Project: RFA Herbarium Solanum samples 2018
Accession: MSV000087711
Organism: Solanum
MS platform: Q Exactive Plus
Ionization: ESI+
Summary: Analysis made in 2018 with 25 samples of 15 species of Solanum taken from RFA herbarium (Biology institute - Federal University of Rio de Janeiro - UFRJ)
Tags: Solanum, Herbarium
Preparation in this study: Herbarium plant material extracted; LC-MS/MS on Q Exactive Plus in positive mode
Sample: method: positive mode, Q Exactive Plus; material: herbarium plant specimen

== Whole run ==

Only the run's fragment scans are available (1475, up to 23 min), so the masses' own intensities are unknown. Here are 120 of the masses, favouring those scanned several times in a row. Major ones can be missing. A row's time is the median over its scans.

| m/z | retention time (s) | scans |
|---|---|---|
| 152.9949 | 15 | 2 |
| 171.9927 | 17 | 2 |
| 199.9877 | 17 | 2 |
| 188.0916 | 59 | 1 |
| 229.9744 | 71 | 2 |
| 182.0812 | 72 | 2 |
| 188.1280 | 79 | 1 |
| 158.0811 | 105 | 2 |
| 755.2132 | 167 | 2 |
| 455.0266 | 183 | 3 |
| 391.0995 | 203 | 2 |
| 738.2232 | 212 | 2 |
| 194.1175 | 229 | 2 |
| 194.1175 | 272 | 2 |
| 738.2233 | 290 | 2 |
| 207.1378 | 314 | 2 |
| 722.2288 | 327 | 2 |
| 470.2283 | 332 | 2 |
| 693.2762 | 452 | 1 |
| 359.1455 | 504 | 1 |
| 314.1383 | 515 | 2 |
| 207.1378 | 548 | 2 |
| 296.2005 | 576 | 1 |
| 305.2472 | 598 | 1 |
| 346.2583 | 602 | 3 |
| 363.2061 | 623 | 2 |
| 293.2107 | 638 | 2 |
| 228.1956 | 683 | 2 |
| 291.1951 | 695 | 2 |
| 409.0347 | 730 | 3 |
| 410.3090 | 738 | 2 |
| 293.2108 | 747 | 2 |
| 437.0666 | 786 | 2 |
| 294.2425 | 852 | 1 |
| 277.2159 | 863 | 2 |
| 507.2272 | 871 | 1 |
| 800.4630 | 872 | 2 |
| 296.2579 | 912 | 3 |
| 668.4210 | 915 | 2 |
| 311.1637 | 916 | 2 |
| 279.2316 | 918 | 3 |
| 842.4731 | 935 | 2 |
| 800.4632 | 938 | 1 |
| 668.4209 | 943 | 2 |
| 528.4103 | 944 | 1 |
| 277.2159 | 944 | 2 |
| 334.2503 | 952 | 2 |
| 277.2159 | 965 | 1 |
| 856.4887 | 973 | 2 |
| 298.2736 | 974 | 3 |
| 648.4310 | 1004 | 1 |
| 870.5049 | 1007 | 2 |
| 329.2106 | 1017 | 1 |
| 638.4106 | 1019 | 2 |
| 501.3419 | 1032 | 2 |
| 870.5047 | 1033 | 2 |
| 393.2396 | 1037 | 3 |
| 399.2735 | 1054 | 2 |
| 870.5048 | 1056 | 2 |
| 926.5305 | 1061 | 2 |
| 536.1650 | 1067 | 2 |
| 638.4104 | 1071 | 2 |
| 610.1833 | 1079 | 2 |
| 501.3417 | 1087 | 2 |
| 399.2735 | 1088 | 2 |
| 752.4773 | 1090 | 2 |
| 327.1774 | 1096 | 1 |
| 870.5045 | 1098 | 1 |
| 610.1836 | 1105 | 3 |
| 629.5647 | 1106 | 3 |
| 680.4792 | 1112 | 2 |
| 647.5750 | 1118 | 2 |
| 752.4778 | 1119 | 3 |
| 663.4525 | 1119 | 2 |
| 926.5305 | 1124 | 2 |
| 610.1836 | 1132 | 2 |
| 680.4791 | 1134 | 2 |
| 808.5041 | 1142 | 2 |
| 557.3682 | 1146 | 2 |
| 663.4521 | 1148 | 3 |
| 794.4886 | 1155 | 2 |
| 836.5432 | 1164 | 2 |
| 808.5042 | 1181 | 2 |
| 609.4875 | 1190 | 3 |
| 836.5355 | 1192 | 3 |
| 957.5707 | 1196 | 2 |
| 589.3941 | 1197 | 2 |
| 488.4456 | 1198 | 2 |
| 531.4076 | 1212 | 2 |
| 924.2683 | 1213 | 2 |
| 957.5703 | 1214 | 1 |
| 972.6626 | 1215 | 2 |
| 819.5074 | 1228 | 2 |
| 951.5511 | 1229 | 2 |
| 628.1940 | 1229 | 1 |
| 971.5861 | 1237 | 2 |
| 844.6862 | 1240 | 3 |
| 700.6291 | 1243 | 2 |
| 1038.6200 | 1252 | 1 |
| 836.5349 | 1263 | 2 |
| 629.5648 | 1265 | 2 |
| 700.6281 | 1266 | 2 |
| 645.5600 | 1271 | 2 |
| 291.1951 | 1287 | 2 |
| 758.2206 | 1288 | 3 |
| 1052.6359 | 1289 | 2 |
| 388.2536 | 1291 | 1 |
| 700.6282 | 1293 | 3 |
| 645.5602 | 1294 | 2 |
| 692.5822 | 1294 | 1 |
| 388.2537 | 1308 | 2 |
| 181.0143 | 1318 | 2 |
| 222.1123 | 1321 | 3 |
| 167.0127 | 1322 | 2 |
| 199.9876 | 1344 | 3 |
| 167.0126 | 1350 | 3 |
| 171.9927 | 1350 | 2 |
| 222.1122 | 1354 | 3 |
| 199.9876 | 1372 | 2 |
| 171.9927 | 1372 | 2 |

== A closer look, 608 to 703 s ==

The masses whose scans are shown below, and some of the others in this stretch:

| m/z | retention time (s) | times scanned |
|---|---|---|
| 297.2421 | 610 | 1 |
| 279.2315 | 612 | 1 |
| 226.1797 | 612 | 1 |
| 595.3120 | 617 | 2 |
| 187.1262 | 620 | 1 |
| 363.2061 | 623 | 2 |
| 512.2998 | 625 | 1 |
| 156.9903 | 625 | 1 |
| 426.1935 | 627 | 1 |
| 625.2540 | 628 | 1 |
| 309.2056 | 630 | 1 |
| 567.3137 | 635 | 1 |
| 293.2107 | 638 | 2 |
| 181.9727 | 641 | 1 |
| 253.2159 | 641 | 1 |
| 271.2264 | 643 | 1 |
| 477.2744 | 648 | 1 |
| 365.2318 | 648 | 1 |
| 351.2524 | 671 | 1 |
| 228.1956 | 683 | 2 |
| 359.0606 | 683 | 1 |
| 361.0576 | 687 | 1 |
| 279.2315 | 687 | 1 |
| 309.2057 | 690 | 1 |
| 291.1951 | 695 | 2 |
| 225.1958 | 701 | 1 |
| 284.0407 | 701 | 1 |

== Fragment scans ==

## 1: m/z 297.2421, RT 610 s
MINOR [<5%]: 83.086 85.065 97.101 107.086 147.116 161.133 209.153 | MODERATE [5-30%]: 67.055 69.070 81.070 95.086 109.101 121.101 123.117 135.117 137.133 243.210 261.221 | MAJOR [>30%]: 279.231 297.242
Fragment formulas: 279.231 C18H31O2+, 261.221 C18H29O+, 95.086 C7H11+. Composition C18H33O3+; not identified further. Confidence 1.00.

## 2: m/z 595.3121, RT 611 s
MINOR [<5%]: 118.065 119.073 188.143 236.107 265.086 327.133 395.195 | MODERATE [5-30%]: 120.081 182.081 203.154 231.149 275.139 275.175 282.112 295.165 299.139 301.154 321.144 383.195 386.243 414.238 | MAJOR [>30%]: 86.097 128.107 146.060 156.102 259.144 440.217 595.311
Peaks explained: 259.144 C15H19N2O2+, 146.060 C9H8NO+, 86.097 C5H12N+. Best ion formula, uncertain: C32H43N4O7+. Confidence 0.59.

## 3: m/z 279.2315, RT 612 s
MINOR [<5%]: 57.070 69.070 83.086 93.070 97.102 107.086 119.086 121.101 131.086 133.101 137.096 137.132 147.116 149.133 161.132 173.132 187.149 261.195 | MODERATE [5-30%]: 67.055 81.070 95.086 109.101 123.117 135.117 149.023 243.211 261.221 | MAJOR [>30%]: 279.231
Fragment formulas: 261.221 C18H29O+, 95.086 C7H11+, 81.070 C6H9+. Composition C18H31O2+; not identified further. Confidence 1.00.

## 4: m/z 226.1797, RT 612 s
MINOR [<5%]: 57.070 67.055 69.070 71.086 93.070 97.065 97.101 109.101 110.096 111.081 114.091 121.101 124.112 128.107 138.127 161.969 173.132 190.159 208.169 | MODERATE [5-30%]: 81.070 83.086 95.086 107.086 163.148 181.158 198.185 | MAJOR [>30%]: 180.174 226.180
Fragment formulas: 180.174 C12H22N+, 163.148 C12H19+. Composition C13H24NO2+; not identified further. Confidence 1.00.

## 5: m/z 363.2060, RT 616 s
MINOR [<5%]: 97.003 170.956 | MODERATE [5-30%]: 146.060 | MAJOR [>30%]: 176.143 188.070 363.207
C23H27N2O2+; most likely C23H26N2O2 as [M+H]+. No structure assigned. Confidence 0.92. Likely class: Piperidines.

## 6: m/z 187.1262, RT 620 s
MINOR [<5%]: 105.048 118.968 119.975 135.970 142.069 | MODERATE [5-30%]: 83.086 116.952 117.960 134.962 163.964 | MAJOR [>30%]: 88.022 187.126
Tentatively 3-cyclohexyl-1,1-dimethylthiourea, CN(C)C(=S)NC1CCCCC1 (C9H18N2S, [M+H]+). This scan alone may not settle the call. Confidence 0.61.
Structure candidates for C9H18N2S [M+H]+, most likely first: 3-cyclohexyl-1,1-dimethylthiourea, CN(C)C(=S)NC1CCCCC1, p=0.61 | something else, p=0.39

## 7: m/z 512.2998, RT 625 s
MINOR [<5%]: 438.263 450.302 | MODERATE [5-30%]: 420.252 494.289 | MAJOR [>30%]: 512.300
Assigned ions: 494.289 C30H40NO5+, 438.263 C27H36NO4+, 420.252 C27H34NO3+. Formula only (level 4): ion C30H42NO6+; adduct uncertain.

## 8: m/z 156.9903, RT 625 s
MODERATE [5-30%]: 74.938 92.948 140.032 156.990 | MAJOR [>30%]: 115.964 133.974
Reads as inorganic or metal-containing ion. Confidence 0.80.

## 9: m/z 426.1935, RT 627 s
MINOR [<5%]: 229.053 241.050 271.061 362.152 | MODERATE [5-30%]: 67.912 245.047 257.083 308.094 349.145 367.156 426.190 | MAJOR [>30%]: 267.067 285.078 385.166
Formula candidates: C23H29N3O3P+ 0.41.

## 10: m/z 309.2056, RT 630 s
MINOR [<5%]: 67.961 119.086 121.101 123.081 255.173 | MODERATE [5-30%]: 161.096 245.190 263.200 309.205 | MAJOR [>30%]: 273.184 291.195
Assigned product ions: 291.195 C18H27O3+, 273.184 C18H25O2+. Composition C18H29O4+; not identified further. Confidence 1.00.

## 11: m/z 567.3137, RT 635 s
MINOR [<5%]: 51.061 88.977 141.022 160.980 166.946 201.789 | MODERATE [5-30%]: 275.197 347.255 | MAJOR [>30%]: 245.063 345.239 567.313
Assigned ions: 347.255 C20H36NaO3+, 345.239 C20H34NaO3+, 275.197 C16H28NaO2+, 245.063 C8H14NaO7+. Composition C28H48NaO10+; not identified further. Confidence 0.92. Likely class: Prenol lipids.

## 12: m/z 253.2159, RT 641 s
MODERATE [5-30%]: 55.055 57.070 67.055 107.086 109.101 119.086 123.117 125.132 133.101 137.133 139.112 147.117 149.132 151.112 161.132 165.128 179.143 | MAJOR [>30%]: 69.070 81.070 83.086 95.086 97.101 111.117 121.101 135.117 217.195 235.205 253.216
Assigned product ions: 235.205 C16H27O+, 217.195 C16H25+, 135.117 C10H15+, 97.101 C7H13+, 83.086 C6H11+, 69.070 C5H9+. Composition C16H29O2+; not identified further. Confidence 1.00. Likely class: Fatty Acyls.

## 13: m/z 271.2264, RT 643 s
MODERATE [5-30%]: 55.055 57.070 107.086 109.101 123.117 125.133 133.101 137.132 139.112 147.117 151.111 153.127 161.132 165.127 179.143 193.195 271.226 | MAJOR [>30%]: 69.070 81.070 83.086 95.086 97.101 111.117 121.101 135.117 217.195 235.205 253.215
Assigned ions: 235.205 C16H27O+, 97.101 C7H13+. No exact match. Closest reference: 16-hydroxypalmitic acid, O=C(O)CCCCCCCCCCCCCCCO ([M+H]+ 273.2424), shifted by -2.0157 (-H2). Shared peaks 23, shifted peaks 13. Ion C16H31O3+, neutral C16H30O3. Likely change: two fewer hydrogens (one more ring or double bond). The link is tentative.

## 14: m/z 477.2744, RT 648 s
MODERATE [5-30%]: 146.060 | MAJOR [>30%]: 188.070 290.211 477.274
Peaks explained: 290.211 C18H28NO2+, 188.070 C11H10NO2+, 146.060 C9H8NO+. C29H37N2O4+; most likely C29H36N2O4 as [M+H]+. No structure assigned. Confidence 0.78.

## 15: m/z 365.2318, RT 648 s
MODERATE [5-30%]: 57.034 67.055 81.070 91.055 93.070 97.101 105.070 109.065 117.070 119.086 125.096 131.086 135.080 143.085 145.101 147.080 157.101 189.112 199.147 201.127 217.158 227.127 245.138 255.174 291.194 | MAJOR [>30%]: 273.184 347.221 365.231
Assigned product ions: 347.221 C21H31O4+, 273.184 C18H25O2+, 147.080 C10H11O+, 145.101 C11H13+, 131.086 C10H11+, 119.086 C9H11+. Composition C21H33O5+; not identified further. Confidence 1.00.

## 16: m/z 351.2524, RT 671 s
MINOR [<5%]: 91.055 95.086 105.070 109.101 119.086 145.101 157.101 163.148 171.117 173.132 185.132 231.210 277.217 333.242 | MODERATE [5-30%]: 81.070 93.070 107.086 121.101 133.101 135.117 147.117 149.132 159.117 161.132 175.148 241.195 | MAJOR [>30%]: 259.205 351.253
Assigned ions: 259.205 C18H27O+, 241.195 C18H25+, 161.132 C12H17+, 147.117 C11H15+, 135.117 C10H15+, 133.101 C10H13+. Likely the lipid MG 18:4 (C21H34O4, [M+H]+). Confidence 0.72.

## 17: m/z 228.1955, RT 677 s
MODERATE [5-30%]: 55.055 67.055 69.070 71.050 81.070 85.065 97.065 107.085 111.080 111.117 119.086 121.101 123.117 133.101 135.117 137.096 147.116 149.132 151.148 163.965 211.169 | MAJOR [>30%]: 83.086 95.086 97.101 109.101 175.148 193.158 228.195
Composition C13H26NO2+; not identified further. Confidence 1.00.

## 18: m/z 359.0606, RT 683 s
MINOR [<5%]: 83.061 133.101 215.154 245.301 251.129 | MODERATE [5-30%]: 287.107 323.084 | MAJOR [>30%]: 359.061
Neutral losses: HCl to 323.084. Low-mass fragments fit 133.101 C10H13+, 83.061 C4H7N2+.

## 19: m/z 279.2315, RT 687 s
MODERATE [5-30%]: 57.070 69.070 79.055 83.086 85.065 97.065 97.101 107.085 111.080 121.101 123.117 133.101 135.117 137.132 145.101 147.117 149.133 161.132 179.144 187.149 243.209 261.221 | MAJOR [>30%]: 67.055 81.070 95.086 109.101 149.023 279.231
Assigned ions: 261.221 C18H29O+, 123.117 C9H15+, 109.101 C8H13+, 95.086 C7H11+, 81.070 C6H9+, 67.055 C5H7+. Composition C18H31O2+; not identified further. Confidence 1.00.

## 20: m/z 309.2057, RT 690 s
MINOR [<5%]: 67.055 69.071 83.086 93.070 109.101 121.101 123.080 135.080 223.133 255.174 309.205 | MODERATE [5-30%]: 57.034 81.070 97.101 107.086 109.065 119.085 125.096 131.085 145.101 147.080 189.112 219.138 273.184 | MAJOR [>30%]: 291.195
Assigned product ions: 291.195 C18H27O3+, 273.184 C18H25O2+. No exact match. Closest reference: FA 18:2;O3 ([M+H-2H2O]+ 293.2111), shifted by +15.9949 (+O). 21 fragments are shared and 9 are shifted. Ion formula C18H29O4+. The formula is firmer than the structure.

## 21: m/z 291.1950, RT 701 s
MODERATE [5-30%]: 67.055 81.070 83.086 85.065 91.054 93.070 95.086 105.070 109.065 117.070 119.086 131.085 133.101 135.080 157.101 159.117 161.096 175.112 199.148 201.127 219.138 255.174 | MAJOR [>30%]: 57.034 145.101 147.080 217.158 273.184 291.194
Assigned ions: 273.184 C18H25O2+, 217.158 C15H21O+, 147.080 C10H11O+, 57.034 C3H5O+. Composition C18H27O3+; not identified further. Confidence 1.00.

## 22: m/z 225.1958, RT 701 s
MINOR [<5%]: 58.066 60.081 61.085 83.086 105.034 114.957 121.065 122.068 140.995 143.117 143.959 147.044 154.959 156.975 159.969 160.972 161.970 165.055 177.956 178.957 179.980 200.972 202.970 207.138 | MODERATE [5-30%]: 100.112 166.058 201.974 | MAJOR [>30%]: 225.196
Assigned product ions: 143.117 C7H15N2O+, 105.034 C7H5O+, 100.112 C6H14N+, 58.066 C3H8N+. Tentatively Dicyclohexylurea, O=C(NC1CCCCC1)NC1CCCCC1 (C13H24N2O, [M+H]+).

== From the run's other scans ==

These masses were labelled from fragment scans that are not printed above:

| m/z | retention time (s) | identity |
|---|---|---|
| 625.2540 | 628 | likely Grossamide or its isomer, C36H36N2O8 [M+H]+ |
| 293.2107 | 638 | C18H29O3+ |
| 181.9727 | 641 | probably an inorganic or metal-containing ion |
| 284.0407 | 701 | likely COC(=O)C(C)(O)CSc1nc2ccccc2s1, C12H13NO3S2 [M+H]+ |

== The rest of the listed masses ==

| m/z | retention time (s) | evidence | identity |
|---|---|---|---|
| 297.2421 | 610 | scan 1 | C18H33O3+ |
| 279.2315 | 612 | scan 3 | C18H31O2+ |
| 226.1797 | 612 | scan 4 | C13H24NO2+ |
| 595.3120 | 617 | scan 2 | tentatively C32H43N4O7+ |
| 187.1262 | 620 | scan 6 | tentatively 3-cyclohexyl-1,1-dimethylthiourea, C9H18N2S [M+H]+ |
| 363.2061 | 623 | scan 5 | probably C23H26N2O2 [M+H]+ |
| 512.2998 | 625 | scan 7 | C30H42NO6+ |
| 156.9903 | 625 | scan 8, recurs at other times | probably an inorganic or metal-containing ion (perhaps background, or a peak's tail) |
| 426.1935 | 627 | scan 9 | unknown |
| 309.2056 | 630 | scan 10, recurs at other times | C18H29O4+ (perhaps background, or a peak's tail) |
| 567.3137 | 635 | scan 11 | C28H48NaO10+ |
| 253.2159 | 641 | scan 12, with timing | probably [M+H-H2O]+ of the molecule that gives 271.2264 (C16H30O3) |
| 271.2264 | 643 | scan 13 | probably C16H30O3 [M+H]+ |
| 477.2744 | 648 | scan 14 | probably C29H36N2O4 [M+H]+ |
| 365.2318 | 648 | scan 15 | C21H33O5+ |
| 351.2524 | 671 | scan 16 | likely MG 18:4, C21H34O4 [M+H]+ |
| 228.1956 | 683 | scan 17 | C13H26NO2+ |
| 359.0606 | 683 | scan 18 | unknown |
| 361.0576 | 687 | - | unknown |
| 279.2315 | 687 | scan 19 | C18H31O2+ |
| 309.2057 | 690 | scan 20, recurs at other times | C18H29O4+ (perhaps background, or a peak's tail) |
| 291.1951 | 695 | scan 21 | C18H27O3+ |
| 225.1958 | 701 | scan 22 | tentatively Dicyclohexylurea, C13H24N2O [M+H]+, usually a lab contaminant |

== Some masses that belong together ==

- At 643 s, 2 masses probably come from one molecule, C16H30O3: 271.2264 [M+H]+ and 253.2159 [M+H-H2O]+.